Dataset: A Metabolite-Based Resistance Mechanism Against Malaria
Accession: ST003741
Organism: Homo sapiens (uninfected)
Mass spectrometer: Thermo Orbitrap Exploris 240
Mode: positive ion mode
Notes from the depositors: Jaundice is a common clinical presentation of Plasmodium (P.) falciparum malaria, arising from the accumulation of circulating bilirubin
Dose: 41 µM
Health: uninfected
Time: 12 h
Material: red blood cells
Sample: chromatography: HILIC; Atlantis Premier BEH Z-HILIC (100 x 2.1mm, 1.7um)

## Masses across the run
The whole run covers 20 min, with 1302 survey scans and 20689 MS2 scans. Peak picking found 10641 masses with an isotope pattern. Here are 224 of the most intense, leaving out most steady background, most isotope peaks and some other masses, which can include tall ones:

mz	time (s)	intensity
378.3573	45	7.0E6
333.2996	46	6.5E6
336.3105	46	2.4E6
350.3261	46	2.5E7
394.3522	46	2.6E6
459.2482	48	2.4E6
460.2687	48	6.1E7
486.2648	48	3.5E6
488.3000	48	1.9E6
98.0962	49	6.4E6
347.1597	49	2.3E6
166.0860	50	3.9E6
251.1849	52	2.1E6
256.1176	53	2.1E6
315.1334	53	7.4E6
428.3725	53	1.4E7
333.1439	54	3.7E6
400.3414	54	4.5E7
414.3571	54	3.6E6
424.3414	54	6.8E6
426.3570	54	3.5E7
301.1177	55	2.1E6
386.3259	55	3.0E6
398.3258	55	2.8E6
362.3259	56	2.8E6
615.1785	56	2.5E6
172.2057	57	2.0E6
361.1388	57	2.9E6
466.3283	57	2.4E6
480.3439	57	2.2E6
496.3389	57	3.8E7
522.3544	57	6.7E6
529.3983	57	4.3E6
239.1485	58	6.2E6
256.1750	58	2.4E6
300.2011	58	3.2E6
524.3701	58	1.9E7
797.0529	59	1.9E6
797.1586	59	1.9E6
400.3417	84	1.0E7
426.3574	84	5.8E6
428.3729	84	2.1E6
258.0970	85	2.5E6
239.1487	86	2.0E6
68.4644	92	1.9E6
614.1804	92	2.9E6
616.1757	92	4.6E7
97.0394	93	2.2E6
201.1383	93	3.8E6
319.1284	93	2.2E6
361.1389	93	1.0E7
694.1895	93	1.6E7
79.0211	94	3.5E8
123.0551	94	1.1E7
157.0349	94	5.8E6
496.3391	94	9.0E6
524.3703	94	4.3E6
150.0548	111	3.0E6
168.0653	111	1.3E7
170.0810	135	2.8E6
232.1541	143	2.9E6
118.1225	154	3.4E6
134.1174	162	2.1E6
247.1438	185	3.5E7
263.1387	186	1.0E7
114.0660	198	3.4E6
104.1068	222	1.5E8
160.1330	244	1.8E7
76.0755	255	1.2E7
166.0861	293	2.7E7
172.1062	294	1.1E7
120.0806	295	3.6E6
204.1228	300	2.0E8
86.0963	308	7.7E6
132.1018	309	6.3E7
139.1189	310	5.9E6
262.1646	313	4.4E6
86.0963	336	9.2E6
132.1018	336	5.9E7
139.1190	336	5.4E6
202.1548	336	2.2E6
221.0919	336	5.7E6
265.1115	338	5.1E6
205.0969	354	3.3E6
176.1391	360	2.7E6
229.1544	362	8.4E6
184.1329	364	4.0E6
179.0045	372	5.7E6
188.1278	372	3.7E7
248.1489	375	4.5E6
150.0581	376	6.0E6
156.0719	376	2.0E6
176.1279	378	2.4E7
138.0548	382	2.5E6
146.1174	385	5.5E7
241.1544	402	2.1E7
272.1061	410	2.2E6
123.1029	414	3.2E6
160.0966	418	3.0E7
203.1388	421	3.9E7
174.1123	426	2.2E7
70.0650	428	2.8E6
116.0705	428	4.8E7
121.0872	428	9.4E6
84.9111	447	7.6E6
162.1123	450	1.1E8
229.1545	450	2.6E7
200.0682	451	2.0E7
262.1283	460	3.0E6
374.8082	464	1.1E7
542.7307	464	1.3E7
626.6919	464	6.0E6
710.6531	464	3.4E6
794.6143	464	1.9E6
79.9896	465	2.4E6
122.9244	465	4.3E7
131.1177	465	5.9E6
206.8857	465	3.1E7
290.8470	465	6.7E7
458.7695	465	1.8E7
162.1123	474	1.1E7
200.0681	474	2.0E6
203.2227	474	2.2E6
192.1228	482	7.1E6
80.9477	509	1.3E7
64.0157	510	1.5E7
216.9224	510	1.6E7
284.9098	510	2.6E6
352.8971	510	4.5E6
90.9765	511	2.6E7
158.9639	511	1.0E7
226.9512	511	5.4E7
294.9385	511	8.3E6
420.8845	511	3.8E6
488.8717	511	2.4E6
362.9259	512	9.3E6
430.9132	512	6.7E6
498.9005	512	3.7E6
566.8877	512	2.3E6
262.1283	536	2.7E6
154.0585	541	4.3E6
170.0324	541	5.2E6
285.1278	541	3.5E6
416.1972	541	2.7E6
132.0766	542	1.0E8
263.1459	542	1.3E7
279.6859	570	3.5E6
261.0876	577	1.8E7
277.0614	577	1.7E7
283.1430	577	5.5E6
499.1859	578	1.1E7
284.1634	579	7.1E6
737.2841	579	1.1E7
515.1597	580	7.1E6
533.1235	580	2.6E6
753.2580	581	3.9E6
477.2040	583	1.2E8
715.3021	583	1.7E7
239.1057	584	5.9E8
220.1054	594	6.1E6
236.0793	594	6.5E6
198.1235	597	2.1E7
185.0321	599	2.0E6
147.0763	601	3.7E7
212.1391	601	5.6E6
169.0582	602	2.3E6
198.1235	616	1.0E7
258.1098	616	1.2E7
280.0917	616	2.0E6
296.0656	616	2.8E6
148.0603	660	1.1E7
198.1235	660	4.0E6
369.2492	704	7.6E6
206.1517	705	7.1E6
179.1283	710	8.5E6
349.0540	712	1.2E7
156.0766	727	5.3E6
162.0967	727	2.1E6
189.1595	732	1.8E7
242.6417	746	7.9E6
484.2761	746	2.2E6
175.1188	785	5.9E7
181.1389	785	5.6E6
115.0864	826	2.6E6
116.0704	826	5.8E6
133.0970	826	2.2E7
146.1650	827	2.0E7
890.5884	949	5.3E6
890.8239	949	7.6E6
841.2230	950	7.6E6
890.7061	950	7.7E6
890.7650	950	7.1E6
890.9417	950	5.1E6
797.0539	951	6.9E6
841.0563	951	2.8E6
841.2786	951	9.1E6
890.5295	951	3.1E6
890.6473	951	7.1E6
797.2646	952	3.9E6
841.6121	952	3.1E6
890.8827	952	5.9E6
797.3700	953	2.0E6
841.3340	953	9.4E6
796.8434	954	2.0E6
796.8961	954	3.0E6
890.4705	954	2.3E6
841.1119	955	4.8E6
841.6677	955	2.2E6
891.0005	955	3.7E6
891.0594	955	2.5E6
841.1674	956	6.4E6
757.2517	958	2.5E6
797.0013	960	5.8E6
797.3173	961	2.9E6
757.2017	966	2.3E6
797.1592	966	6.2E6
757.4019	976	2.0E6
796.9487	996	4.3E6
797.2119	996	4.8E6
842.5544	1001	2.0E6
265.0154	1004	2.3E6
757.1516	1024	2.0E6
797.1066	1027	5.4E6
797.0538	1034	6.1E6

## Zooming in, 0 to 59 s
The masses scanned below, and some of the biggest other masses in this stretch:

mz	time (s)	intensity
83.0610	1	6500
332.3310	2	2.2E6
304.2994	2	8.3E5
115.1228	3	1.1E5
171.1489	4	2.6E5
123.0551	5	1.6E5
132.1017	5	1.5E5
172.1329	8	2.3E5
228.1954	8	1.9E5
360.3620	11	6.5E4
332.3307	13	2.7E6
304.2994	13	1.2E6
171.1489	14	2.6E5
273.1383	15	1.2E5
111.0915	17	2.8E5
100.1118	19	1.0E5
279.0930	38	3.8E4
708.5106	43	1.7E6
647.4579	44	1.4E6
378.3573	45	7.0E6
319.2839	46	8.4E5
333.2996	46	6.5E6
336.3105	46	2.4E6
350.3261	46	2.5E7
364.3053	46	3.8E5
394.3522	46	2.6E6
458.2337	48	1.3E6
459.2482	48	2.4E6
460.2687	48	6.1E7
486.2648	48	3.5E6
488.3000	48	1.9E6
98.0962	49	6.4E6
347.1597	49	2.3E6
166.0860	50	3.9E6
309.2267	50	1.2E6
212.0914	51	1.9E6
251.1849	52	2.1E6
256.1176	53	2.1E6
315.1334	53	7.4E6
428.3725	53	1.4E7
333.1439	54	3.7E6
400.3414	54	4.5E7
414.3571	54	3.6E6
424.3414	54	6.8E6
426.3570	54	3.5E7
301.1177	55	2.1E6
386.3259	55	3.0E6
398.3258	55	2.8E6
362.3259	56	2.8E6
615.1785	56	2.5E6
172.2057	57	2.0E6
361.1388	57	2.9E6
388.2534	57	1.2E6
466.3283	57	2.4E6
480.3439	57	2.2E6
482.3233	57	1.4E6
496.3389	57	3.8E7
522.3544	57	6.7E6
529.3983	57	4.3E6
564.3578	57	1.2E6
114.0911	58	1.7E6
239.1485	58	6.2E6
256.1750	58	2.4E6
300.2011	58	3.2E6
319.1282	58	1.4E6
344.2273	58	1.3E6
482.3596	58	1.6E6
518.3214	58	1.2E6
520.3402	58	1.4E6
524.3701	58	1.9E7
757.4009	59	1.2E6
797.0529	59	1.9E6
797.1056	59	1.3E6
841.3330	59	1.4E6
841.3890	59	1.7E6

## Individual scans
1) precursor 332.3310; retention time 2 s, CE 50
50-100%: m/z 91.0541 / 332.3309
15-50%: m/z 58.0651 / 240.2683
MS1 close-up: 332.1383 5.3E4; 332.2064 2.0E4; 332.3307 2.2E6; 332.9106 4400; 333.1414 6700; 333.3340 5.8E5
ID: [M]+ of C23H42N: Benzyl-dimethyl-tetradecylammonium, CCCCCCCCCCCCCC[N+](C)(C)Cc1ccccc1, or an isomer much like it.
Peak formulas, by exact mass:
- 58.0651 = C3H8N+
- 91.0541 = C7H7+
- 240.2683 = C16H34N+ loss of C7H8
- 332.3309 = C23H42N+ (precursor)

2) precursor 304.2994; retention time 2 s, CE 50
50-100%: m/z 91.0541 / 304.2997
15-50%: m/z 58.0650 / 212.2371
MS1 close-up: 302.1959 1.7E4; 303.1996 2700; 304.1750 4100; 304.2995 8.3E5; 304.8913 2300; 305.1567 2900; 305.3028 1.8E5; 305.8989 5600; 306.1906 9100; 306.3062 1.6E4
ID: [M]+ of C21H38N: Benzododecinium, CCCCCCCCCCCC[N+](C)(C)Cc1ccccc1, or an isomer much like it. Class: Benzene and substituted derivatives.
Peak formulas, by exact mass:
- 58.0650 = C3H8N+
- 91.0541 = C7H7+
- 212.2371 = C14H30N+ loss of C7H8
- 304.2997 = C21H38N+ (precursor)

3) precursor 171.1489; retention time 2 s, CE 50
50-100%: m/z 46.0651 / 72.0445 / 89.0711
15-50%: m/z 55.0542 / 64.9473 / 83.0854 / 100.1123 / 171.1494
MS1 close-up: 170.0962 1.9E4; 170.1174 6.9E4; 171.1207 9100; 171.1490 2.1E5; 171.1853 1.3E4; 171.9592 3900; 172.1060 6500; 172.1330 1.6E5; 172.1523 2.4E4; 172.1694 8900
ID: [M+H]+ of C9H18N2O: 3-Cyclohexyl-1,1-dimethylurea, CN(C)C(=O)NC1CCCCC1. Class: Organic carbonic acids and derivatives.
Possible structures for C9H18N2O [M+H]+ (probability):
- 3-Cyclohexyl-1,1-dimethylurea, CN(C)C(=O)NC1CCCCC1 (91%)
- none of these (9%)
Peak formulas, by exact mass:
- 46.0651 = C2H8N+
- 55.0542 = C4H7+
- 72.0445 = C3H6NO+ loss of C6H13N
- 83.0854 = C6H11+ loss of C3H8N2O
- 89.0711 = C3H9N2O+ loss of C6H10
- 100.1123 = C6H14N+ loss of C3H5NO
- 171.1494 = C9H19N2O+ (precursor)

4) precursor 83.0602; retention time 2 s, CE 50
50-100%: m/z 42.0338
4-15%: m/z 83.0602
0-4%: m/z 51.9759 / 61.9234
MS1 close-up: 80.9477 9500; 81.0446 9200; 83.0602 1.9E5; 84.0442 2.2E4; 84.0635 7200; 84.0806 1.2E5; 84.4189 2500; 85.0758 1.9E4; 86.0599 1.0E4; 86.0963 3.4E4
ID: Ion formula C4H7N2+; adduct and structure open.
Peak formulas, by exact mass:
- 42.0338 = C2H4N+ loss of C2H3N
- 83.0602 = C4H7N2+ (precursor)

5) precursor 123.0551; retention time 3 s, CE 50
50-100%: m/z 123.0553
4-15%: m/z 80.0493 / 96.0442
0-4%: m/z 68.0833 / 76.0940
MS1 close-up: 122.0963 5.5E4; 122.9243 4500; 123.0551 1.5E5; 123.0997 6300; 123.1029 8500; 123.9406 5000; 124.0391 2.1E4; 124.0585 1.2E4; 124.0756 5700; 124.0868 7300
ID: C6H7N2O+; most likely C6H6N2O as [M+H]+. No structure assigned.
Peak formulas, by exact mass:
- 80.0493 = C5H6N+ loss of HNCO
- 96.0442 = C5H6NO+ loss of HCN
- 123.0553 = C6H7N2O+ (precursor)

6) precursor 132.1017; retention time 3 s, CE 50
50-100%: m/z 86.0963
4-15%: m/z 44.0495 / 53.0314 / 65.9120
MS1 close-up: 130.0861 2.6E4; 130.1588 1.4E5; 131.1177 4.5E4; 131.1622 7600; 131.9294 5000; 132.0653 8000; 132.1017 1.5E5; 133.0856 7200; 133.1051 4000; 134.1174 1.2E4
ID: C6H14NO2+; most likely C6H13NO2 as [M+H]+. No structure assigned. Class: Carboxylic acids and derivatives.
Possible structures for C6H13NO2 [M+H]+ (probability):
- Leucine, CC(C)CC(N)C(=O)O (34%)
- none of these (66%)
Peak formulas, by exact mass:
- 44.0495 = C2H6N+ loss of C4H8O2
- 86.0963 = C5H12N+ loss of CH2O2

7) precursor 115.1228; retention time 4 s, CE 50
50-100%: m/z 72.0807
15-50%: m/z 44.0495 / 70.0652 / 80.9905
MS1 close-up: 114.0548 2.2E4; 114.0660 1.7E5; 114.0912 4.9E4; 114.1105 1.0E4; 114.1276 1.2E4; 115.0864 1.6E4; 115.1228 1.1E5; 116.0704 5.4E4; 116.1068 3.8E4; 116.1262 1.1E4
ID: Ion formula C6H15N2+; adduct and structure open.
Peak formulas, by exact mass:
- 44.0495 = C2H6N+ loss of C4H9N
- 70.0652 = C4H8N+ loss of C2H7N
- 72.0807 = C4H10N+ loss of C2H5N

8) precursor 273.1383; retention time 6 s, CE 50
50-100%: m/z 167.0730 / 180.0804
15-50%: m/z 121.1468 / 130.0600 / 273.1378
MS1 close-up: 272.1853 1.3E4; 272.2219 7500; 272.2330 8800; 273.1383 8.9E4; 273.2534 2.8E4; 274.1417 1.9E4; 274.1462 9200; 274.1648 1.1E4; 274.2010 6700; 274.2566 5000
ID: Ion formula C19H17N2+; adduct and structure open.
Peak formulas, by exact mass:
- 167.0730 = C12H9N+•
- 180.0804 = C13H10N+ loss of C6H7N
- 273.1378 = C19H17N2+ (precursor)

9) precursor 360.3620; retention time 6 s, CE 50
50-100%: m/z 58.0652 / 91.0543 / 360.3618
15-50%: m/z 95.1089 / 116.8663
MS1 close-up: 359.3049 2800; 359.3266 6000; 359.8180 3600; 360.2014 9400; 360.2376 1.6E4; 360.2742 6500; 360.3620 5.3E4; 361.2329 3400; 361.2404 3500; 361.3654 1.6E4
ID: Ion formula C25H46N+; adduct and structure open. Class: Benzene and substituted derivatives.
Peak formulas, by exact mass:
- 58.0652 = C3H8N+
- 91.0543 = C7H7+
- 360.3618 = C25H46N+ (precursor)

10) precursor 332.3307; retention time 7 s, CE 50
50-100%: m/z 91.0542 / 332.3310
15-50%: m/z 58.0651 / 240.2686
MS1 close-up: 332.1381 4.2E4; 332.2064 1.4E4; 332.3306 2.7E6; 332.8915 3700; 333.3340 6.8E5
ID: [M]+ of C23H42N: Benzyl-dimethyl-tetradecylammonium, CCCCCCCCCCCCCC[N+](C)(C)Cc1ccccc1, or an isomer much like it.
Peak formulas, by exact mass:
- 58.0651 = C3H8N+
- 91.0542 = C7H7+
- 240.2686 = C16H34N+ loss of C7H8
- 332.3310 = C23H42N+ (precursor)

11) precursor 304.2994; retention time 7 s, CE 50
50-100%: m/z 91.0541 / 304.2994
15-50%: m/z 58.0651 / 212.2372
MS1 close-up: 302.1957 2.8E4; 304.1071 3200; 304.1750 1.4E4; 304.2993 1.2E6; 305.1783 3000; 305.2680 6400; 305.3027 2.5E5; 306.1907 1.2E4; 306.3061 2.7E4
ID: [M]+ of C21H38N: Benzododecinium, CCCCCCCCCCCC[N+](C)(C)Cc1ccccc1, or an isomer much like it. Class: Benzene and substituted derivatives.
Peak formulas, by exact mass:
- 58.0651 = C3H8N+
- 91.0541 = C7H7+
- 212.2372 = C14H30N+ loss of C7H8
- 304.2994 = C21H38N+ (precursor)

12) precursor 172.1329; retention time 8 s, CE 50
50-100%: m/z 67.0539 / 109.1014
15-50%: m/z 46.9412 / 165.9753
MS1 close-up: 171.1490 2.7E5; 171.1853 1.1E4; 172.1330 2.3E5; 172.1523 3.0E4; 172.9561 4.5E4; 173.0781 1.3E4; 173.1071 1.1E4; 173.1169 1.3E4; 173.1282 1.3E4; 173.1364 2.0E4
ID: Ion formula C9H18NO2+; adduct and structure open.
Peak formulas, by exact mass:
- 67.0539 = C5H7+
- 109.1014 = C8H13+ loss of CH5NO2

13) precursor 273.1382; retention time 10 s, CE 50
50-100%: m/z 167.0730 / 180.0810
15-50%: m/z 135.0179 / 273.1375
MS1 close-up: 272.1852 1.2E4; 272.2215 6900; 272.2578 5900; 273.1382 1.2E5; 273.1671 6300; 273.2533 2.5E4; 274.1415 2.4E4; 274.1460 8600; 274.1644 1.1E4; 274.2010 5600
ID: Ion formula C19H17N2+; adduct and structure open.
Possible structures for C19H16N2 [M+H]+ (probability):
- N,N'-diphenylbenzenecarboximidamide, c1ccc(N=C(Nc2ccccc2)c2ccccc2)cc1 (28%)
- N-(benzhydrylideneamino)aniline, c1ccc(NN=C(c2ccccc2)c2ccccc2)cc1 (7%)
- none of these (65%)
Peak formulas, by exact mass:
- 167.0730 = C12H9N+•
- 180.0810 = C13H10N+ loss of C6H7N
- 273.1375 = C19H17N2+ (precursor)

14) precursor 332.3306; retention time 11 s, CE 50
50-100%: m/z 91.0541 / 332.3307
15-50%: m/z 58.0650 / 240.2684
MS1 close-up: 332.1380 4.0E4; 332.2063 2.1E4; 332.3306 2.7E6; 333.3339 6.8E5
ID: [M]+ of C23H42N: Benzyl-dimethyl-tetradecylammonium, CCCCCCCCCCCCCC[N+](C)(C)Cc1ccccc1, or an isomer much like it. Class: Benzene and substituted derivatives.
Peak formulas, by exact mass:
- 58.0650 = C3H8N+
- 91.0541 = C7H7+
- 240.2684 = C16H34N+ loss of C7H8
- 332.3307 = C23H42N+ (precursor)

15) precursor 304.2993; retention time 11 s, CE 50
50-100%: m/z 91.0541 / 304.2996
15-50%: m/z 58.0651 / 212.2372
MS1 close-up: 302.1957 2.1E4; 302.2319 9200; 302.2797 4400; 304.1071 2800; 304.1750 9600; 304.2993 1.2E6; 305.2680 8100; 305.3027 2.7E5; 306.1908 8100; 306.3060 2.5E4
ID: [M]+ of C21H38N: Benzododecinium, CCCCCCCCCCCC[N+](C)(C)Cc1ccccc1, or an isomer much like it. Class: Benzene and substituted derivatives.
Peak formulas, by exact mass:
- 58.0651 = C3H8N+
- 91.0541 = C7H7+
- 212.2372 = C14H30N+ loss of C7H8
- 304.2996 = C21H38N+ (precursor)

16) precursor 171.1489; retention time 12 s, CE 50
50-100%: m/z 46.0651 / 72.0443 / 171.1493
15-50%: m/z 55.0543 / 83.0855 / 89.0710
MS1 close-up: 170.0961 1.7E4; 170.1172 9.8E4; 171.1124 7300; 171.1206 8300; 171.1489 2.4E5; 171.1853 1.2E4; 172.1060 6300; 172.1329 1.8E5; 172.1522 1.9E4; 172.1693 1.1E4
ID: [M+H]+ of C9H18N2O: 3-Cyclohexyl-1,1-dimethylurea, CN(C)C(=O)NC1CCCCC1.
Possible structures for C9H18N2O [M+H]+ (probability):
- 3-Cyclohexyl-1,1-dimethylurea, CN(C)C(=O)NC1CCCCC1 (92%)
- none of these (8%)
Peak formulas, by exact mass:
- 46.0651 = C2H8N+
- 55.0543 = C4H7+
- 72.0443 = C3H6NO+ loss of C6H13N
- 83.0855 = C6H11+ loss of C3H8N2O
- 89.0710 = C3H9N2O+ loss of C6H10
- 171.1493 = C9H19N2O+ (precursor)

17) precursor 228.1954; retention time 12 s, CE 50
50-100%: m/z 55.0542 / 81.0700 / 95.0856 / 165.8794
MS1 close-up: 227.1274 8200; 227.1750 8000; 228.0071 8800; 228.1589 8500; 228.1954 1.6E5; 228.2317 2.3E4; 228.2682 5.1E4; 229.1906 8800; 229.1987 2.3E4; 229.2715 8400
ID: Ion formula C13H26NO2+; adduct and structure open.
Possible structures for C13H22O2 [M+NH4]+ (probability):
- Neryl propionate, CCC(=O)OCC=C(C)CCC=C(C)C (35%)
- none of these (65%)
Peak formulas, by exact mass:
- 55.0542 = C4H7+
- 81.0700 = C6H9+
- 95.0856 = C7H11+

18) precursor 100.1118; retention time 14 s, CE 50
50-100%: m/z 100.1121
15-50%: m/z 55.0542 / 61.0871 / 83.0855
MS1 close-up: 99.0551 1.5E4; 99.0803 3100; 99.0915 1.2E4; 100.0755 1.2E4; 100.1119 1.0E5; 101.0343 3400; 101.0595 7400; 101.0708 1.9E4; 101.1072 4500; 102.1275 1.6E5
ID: Ion formula C6H14N+; adduct and structure open.
Peak formulas, by exact mass:
- 55.0542 = C4H7+ loss of C2H7N
- 83.0855 = C6H11+ loss of NH3
- 100.1121 = C6H14N+ (precursor)

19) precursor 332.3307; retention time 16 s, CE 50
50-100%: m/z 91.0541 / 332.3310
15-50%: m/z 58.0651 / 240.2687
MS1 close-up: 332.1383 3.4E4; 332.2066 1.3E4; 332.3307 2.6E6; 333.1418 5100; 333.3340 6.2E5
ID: [M]+ of C23H42N: Benzyl-dimethyl-tetradecylammonium, CCCCCCCCCCCCCC[N+](C)(C)Cc1ccccc1, or an isomer much like it. Class: Benzene and substituted derivatives.
Peak formulas, by exact mass:
- 58.0651 = C3H8N+
- 91.0541 = C7H7+
- 240.2687 = C16H34N+ loss of C7H8
- 332.3310 = C23H42N+ (precursor)

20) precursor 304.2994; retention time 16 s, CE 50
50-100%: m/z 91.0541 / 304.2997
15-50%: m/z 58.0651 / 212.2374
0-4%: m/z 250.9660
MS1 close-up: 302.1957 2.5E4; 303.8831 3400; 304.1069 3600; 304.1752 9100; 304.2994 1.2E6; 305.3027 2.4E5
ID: [M]+ of C21H38N: Benzododecinium, CCCCCCCCCCCC[N+](C)(C)Cc1ccccc1, or an isomer much like it.
Peak formulas, by exact mass:
- 58.0651 = C3H8N+
- 91.0541 = C7H7+
- 212.2374 = C14H30N+ loss of C7H8
- 304.2997 = C21H38N+ (precursor)

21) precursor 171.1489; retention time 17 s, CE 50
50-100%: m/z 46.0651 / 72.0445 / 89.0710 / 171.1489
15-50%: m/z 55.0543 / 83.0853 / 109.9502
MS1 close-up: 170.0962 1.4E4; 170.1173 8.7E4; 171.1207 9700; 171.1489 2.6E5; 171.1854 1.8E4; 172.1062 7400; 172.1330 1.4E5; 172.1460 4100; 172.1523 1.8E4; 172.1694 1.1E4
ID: [M+H]+ of C9H18N2O: 3-Cyclohexyl-1,1-dimethylurea, CN(C)C(=O)NC1CCCCC1. Class: Organic carbonic acids and derivatives.
Possible structures for C9H18N2O [M+H]+ (probability):
- 3-Cyclohexyl-1,1-dimethylurea, CN(C)C(=O)NC1CCCCC1 (92%)
- none of these (8%)
Peak formulas, by exact mass:
- 46.0651 = C2H8N+
- 55.0543 = C4H7+
- 72.0445 = C3H6NO+ loss of C6H13N
- 83.0853 = C6H11+ loss of C3H8N2O
- 89.0710 = C3H9N2O+ loss of C6H10
- 171.1489 = C9H19N2O+ (precursor)

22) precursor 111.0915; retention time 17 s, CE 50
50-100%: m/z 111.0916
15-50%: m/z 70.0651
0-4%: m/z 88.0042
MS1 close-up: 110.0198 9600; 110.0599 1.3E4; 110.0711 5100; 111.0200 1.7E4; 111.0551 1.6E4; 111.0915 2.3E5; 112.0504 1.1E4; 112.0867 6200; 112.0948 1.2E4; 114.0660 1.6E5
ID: Ion formula C6H11N2+; adduct and structure open.
Peak formulas, by exact mass:
- 70.0651 = C4H8N+ loss of C2H3N
- 111.0916 = C6H11N2+ (precursor)

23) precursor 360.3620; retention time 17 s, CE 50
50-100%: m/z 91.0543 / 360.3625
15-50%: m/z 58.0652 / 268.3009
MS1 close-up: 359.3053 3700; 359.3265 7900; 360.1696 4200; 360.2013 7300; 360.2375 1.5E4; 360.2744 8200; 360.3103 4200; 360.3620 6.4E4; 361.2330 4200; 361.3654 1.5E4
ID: [M]+ of C25H46N: Cetalkonium, CCCCCCCCCCCCCCCC[N+](C)(C)Cc1ccccc1, or an isomer much like it.
Possible structures for C25H46N [M]+ (probability):
- Cetalkonium, CCCCCCCCCCCCCCCC[N+](C)(C)Cc1ccccc1 (48%)
- none of these (52%)
Peak formulas, by exact mass:
- 58.0652 = C3H8N+
- 91.0543 = C7H7+
- 360.3625 = C25H46N+ (precursor)

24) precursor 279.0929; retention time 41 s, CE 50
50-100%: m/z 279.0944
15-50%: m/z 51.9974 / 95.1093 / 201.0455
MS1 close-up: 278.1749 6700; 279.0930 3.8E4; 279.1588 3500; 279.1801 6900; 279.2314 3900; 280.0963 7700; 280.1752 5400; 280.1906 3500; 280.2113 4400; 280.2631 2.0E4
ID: Tentatively Triphenylphosphine oxide, O=P(c1ccccc1)(c1ccccc1)c1ccccc1 (C18H15OP, [M+H]+).

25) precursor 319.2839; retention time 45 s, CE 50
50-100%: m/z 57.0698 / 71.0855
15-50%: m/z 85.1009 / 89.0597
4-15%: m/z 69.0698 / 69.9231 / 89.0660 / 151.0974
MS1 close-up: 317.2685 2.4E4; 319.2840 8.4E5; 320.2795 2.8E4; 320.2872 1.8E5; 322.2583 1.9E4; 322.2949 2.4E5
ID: Neutral formula C18H38O4 ([M+H]+); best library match Triethylene Glycol Monododecyl Ether, SMILES CCCCCCCCCCCCOCCOCCOCCO. Chain isomers are possible.
Peak formulas, by exact mass:
- 57.0698 = C4H9+
- 69.0698 = C5H9+
- 71.0855 = C5H11+
- 85.1009 = C6H13+

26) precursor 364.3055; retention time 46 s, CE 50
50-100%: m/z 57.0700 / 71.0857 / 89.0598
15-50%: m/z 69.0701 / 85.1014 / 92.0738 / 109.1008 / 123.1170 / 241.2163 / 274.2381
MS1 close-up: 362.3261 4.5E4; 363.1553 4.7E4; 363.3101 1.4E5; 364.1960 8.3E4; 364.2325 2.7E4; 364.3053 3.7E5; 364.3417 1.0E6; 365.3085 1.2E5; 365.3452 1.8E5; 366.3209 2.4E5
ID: Ion formula C19H42NO5+; adduct and structure open. Class: Fatty Acyls.
Peak formulas, by exact mass:
- 57.0700 = C4H9+
- 69.0701 = C5H9+
- 71.0857 = C5H11+
- 85.1014 = C6H13+
- 109.1008 = C8H13+
- 123.1170 = C9H15+
- 274.2381 = C15H32NO3+ loss of C4H10O2

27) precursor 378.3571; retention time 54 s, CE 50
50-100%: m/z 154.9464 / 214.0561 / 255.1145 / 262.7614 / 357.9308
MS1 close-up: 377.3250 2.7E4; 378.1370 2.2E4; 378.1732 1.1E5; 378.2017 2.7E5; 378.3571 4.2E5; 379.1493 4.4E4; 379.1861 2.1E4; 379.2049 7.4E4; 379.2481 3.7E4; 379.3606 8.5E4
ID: Ion formula C21H48NO4+; adduct and structure open. This scan alone may not settle the call. Some main peaks are unassigned, so the spectrum may be mixed.

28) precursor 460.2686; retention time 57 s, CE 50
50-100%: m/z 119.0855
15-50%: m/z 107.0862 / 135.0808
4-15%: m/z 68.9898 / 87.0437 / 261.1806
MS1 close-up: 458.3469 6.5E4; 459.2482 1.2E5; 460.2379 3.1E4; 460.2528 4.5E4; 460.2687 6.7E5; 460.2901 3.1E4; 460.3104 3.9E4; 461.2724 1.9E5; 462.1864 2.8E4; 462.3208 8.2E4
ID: Tentative composition C26H38NO6+. This scan alone may not settle the call.
Peak formulas, by exact mass:
- 87.0437 = C4H7O2+
- 107.0862 = C8H11+
- 119.0855 = C9H11+
- 135.0808 = C9H11O+

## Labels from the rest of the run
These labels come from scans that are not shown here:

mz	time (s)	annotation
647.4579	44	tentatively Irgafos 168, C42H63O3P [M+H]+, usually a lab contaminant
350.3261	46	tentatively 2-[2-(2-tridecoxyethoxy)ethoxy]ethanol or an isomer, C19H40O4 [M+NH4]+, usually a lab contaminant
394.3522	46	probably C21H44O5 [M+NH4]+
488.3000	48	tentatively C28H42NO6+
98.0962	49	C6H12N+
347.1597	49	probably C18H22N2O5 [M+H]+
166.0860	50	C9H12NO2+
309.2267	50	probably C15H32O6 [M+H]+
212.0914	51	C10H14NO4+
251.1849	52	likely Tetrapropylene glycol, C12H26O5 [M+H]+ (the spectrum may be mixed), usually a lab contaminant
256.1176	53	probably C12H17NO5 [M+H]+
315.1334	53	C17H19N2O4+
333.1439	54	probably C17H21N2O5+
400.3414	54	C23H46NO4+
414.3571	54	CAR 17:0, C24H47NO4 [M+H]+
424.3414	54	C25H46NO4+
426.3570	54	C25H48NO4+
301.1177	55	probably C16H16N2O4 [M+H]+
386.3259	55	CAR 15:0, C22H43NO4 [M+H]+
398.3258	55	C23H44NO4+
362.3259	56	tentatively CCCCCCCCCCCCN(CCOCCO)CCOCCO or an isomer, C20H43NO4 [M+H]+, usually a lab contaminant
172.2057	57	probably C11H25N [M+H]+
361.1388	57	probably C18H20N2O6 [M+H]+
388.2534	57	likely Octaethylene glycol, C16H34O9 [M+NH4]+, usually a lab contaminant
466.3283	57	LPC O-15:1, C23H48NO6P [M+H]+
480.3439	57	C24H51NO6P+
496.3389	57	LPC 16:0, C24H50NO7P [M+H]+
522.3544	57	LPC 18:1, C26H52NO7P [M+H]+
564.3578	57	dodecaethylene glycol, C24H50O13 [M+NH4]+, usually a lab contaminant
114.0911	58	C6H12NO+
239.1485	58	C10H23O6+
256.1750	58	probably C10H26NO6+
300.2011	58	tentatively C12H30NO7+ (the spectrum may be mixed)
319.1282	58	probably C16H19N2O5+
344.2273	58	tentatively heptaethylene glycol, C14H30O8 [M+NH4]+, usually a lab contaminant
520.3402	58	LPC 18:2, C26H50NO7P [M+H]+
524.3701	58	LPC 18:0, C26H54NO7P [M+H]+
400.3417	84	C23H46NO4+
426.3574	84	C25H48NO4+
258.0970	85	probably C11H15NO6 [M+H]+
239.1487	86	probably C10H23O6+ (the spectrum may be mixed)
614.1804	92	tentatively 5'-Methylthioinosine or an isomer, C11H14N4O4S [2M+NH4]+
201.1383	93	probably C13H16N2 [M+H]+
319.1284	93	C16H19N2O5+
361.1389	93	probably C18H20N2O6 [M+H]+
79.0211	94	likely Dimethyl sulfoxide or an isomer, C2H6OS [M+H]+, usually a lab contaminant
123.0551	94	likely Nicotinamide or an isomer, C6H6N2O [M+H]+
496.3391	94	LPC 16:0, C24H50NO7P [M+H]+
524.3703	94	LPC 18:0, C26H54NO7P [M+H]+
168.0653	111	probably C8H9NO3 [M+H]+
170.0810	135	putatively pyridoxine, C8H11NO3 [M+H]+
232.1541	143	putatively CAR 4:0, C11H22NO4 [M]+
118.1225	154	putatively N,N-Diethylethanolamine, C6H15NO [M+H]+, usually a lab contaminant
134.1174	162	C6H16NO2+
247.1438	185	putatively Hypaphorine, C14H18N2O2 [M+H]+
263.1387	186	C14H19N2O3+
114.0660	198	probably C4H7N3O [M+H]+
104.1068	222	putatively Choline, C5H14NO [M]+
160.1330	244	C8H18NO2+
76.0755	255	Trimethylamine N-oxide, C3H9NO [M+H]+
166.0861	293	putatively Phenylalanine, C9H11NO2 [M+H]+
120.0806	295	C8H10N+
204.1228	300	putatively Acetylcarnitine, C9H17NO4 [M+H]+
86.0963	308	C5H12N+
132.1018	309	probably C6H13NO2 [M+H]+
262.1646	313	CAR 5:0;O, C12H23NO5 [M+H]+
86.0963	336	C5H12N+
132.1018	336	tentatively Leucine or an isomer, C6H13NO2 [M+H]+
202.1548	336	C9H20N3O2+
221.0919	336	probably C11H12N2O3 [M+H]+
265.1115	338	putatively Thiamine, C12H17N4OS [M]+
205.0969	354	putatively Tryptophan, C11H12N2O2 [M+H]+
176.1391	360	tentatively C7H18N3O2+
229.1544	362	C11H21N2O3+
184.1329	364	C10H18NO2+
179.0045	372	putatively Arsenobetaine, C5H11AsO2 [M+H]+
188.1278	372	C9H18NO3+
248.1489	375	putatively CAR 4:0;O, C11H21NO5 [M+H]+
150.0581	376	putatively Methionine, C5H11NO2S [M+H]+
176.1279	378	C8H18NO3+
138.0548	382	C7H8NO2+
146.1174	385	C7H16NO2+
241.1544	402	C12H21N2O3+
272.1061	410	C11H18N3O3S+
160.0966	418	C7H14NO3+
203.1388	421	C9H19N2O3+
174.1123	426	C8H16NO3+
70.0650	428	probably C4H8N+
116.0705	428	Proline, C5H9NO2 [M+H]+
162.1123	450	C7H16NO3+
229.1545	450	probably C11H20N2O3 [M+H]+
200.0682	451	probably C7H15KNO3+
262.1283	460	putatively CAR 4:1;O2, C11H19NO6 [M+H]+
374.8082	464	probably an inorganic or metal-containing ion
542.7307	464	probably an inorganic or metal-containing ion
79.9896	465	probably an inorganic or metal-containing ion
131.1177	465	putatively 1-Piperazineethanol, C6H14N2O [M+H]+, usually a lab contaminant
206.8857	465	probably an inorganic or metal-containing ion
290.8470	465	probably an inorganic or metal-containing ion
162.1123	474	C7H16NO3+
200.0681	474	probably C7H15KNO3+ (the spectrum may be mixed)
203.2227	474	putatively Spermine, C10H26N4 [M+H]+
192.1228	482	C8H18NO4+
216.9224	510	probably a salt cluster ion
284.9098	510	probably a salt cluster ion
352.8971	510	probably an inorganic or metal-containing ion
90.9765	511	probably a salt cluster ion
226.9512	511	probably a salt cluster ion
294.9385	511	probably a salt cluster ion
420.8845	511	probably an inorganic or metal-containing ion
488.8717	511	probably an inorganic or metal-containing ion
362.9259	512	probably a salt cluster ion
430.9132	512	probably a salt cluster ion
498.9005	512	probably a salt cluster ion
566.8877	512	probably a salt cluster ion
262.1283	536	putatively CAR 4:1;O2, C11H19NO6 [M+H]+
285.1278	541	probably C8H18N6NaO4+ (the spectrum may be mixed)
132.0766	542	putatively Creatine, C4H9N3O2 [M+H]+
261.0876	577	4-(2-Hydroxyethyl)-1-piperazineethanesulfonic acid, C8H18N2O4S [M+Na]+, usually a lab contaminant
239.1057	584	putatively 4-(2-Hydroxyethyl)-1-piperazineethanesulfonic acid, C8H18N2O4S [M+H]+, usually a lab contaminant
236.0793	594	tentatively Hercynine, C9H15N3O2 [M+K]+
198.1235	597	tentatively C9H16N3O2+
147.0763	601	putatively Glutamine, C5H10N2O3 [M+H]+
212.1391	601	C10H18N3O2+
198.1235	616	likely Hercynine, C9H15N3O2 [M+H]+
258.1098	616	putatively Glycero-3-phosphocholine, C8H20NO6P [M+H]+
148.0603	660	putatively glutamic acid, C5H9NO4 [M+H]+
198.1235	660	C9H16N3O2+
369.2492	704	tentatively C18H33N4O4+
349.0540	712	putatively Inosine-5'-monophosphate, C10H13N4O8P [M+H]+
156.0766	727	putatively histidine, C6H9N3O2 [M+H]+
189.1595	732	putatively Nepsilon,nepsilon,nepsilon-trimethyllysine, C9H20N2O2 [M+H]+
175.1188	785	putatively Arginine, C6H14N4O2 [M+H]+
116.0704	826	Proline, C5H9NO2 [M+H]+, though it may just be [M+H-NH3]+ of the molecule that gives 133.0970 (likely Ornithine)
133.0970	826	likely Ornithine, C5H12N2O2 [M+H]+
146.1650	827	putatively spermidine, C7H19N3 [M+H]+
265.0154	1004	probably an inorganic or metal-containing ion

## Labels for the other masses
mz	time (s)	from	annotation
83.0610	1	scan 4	C4H7N2+
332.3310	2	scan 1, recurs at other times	Benzyl-dimethyl-tetradecylammonium or an isomer, C23H42N [M]+, usually a lab contaminant (perhaps background, or a peak's tail)
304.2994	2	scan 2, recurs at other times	Benzododecinium or an isomer, C21H38N [M]+, usually a lab contaminant (perhaps background, or a peak's tail)
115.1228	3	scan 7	C6H15N2+
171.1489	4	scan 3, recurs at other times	3-Cyclohexyl-1,1-dimethylurea, C9H18N2O [M+H]+ (perhaps background, or a peak's tail)
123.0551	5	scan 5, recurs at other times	probably C6H6N2O [M+H]+ (perhaps background, or a peak's tail)
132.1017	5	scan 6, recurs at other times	probably C6H13NO2 [M+H]+ (perhaps background, or a peak's tail)
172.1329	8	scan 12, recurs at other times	C9H18NO2+ (perhaps background, or a peak's tail)
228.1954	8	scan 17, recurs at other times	C13H26NO2+ (perhaps background, or a peak's tail)
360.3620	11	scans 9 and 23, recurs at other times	Cetalkonium or an isomer, C25H46N [M]+, usually a lab contaminant (perhaps background, or a peak's tail)
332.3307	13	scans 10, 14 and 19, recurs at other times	Benzyl-dimethyl-tetradecylammonium or an isomer, C23H42N [M]+, usually a lab contaminant (perhaps background, or a peak's tail)
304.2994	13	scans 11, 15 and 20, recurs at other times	Benzododecinium or an isomer, C21H38N [M]+, usually a lab contaminant (perhaps background, or a peak's tail)
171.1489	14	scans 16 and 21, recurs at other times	3-Cyclohexyl-1,1-dimethylurea, C9H18N2O [M+H]+ (perhaps background, or a peak's tail)
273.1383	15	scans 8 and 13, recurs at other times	C19H17N2+ (perhaps background, or a peak's tail)
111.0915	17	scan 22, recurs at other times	C6H11N2+ (perhaps background, or a peak's tail)
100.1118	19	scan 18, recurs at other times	C6H14N+ (perhaps background, or a peak's tail)
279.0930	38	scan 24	tentatively Triphenylphosphine oxide, C18H15OP [M+H]+, usually a lab contaminant
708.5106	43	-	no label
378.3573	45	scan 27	probably C21H48NO4+ (the spectrum may be mixed)
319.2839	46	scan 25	putatively Triethylene Glycol Monododecyl Ether or an isomer, C18H38O4 [M+H]+, usually a lab contaminant
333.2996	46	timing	probably [M+H]+ of the molecule that gives 350.3261 (tentatively 2-[2-(2-tridecoxyethoxy)ethoxy]ethanol or an isomer), usually a lab contaminant
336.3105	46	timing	probably [M+NH4]+ of the molecule that gives 319.2839 (putatively Triethylene Glycol Monododecyl Ether or an isomer), usually a lab contaminant
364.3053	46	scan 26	C19H42NO5+
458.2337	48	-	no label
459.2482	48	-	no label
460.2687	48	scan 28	tentatively C26H38NO6+
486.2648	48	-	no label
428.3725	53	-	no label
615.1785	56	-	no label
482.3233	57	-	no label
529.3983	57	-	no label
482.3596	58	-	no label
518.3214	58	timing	probably [M+Na]+ of the molecule that gives 496.3389 (LPC 16:0)
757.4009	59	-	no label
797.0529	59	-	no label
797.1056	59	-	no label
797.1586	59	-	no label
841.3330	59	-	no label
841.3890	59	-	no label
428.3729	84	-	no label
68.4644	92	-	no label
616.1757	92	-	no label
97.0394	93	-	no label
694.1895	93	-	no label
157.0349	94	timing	probably [2M+H]+ of the molecule that gives 79.0211 (likely Dimethyl sulfoxide or an isomer), usually a lab contaminant
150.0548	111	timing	probably [M+H-H2O]+ of the molecule that gives 168.0653 (C8H9NO3)
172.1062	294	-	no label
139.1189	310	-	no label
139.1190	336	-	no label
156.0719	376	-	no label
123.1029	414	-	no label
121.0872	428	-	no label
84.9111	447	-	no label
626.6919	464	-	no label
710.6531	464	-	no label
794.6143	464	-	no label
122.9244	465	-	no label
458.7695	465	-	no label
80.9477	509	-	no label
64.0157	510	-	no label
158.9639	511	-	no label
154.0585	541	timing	probably [M+Na]+ of the molecule that gives 132.0766 (putatively Creatine)
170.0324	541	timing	probably [M+K]+ of the molecule that gives 132.0766 (putatively Creatine)
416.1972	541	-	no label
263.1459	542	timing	probably [2M+H]+ of the molecule that gives 132.0766 (putatively Creatine)
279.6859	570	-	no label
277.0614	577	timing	probably [M+K]+ of the molecule that gives 261.0876 (C8H18N2O4S), usually a lab contaminant
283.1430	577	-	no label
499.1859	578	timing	probably [2M+Na]+ of the molecule that gives 261.0876 (C8H18N2O4S), usually a lab contaminant
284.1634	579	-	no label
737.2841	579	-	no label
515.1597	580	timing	probably [2M+K]+ of the molecule that gives 261.0876 (C8H18N2O4S), usually a lab contaminant
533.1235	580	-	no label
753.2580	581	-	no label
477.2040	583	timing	probably [2M+H]+ of the molecule that gives 239.1057 (C8H18N2O4S), usually a lab contaminant
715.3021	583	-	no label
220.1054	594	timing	probably [M+Na]+ of the molecule that gives 236.0793 (tentatively Hercynine)
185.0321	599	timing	probably [M+K]+ of the molecule that gives 147.0763 (putatively Glutamine)
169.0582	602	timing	probably [M+Na]+ of the molecule that gives 147.0763 (putatively Glutamine)
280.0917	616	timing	probably [M+Na]+ of the molecule that gives 258.1098 (putatively Glycero-3-phosphocholine)
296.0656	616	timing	probably [M+K]+ of the molecule that gives 258.1098 (putatively Glycero-3-phosphocholine)
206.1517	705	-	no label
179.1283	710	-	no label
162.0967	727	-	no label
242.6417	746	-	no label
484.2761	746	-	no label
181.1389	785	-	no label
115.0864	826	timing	probably [M+H-H2O]+ of the molecule that gives 133.0970 (likely Ornithine)
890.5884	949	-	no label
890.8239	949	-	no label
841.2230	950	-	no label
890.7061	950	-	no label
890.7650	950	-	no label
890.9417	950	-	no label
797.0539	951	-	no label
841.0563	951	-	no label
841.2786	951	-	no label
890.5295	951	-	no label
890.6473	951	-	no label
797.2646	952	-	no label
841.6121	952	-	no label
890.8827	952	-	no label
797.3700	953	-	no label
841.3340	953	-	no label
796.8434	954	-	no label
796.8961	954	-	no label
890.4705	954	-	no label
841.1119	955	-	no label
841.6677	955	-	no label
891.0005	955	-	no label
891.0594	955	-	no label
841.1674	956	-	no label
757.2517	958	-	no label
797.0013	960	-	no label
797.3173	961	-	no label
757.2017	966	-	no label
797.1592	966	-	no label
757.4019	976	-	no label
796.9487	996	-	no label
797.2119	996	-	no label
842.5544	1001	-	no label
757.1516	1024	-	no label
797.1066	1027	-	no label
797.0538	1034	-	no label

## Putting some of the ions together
- At 46 s, 2 masses probably come from one molecule, putatively Triethylene Glycol Monododecyl Ether or an isomer (C18H38O4), usually a lab contaminant: 319.2839 [M+H]+ and 336.3105 [M+NH4]+.
- At 46 s, 2 masses probably come from one molecule, tentatively 2-[2-(2-tridecoxyethoxy)ethoxy]ethanol or an isomer (C19H40O4), usually a lab contaminant: 350.3261 [M+NH4]+ and 333.2996 [M+H]+.
- At 57 s, 2 masses probably come from one molecule, LPC 16:0 (C24H50NO7P): 496.3389 [M+H]+ and 518.3214 [M+Na]+.
- At 94 s, 2 masses probably come from one molecule, likely Dimethyl sulfoxide or an isomer (C2H6OS), usually a lab contaminant: 79.0211 [M+H]+ and 157.0349 [2M+H]+.
- At 111 s, 2 masses probably come from one molecule, C8H9NO3: 168.0653 [M+H]+ and 150.0548 [M+H-H2O]+.
- At 542 s, 4 masses probably come from one molecule, putatively Creatine (C4H9N3O2): 132.0766 [M+H]+, 154.0585 [M+Na]+, 170.0324 [M+K]+ and 263.1459 [2M+H]+.
- At 577 s, 4 masses probably come from one molecule, 4-(2-Hydroxyethyl)-1-piperazineethanesulfonic acid (C8H18N2O4S), usually a lab contaminant: 261.0876 [M+Na]+, 277.0614 [M+K]+, 499.1859 [2M+Na]+ and 515.1597 [2M+K]+.
- At 584 s, 2 masses probably come from one molecule, putatively 4-(2-Hydroxyethyl)-1-piperazineethanesulfonic acid (C8H18N2O4S), usually a lab contaminant: 239.1057 [M+H]+ and 477.2040 [2M+H]+.
- At 594 s, 2 masses probably come from one molecule, tentatively Hercynine (C9H15N3O2): 236.0793 [M+K]+ and 220.1054 [M+Na]+.
- At 601 s, 3 masses probably come from one molecule, putatively Glutamine (C5H10N2O3): 147.0763 [M+H]+, 169.0582 [M+Na]+ and 185.0321 [M+K]+.
- At 616 s, 3 masses probably come from one molecule, putatively Glycero-3-phosphocholine (C8H20NO6P): 258.1098 [M+H]+, 280.0917 [M+Na]+ and 296.0656 [M+K]+.
- At 826 s, 2 masses probably come from one molecule, likely Ornithine (C5H12N2O2): 133.0970 [M+H]+ and 115.0864 [M+H-H2O]+.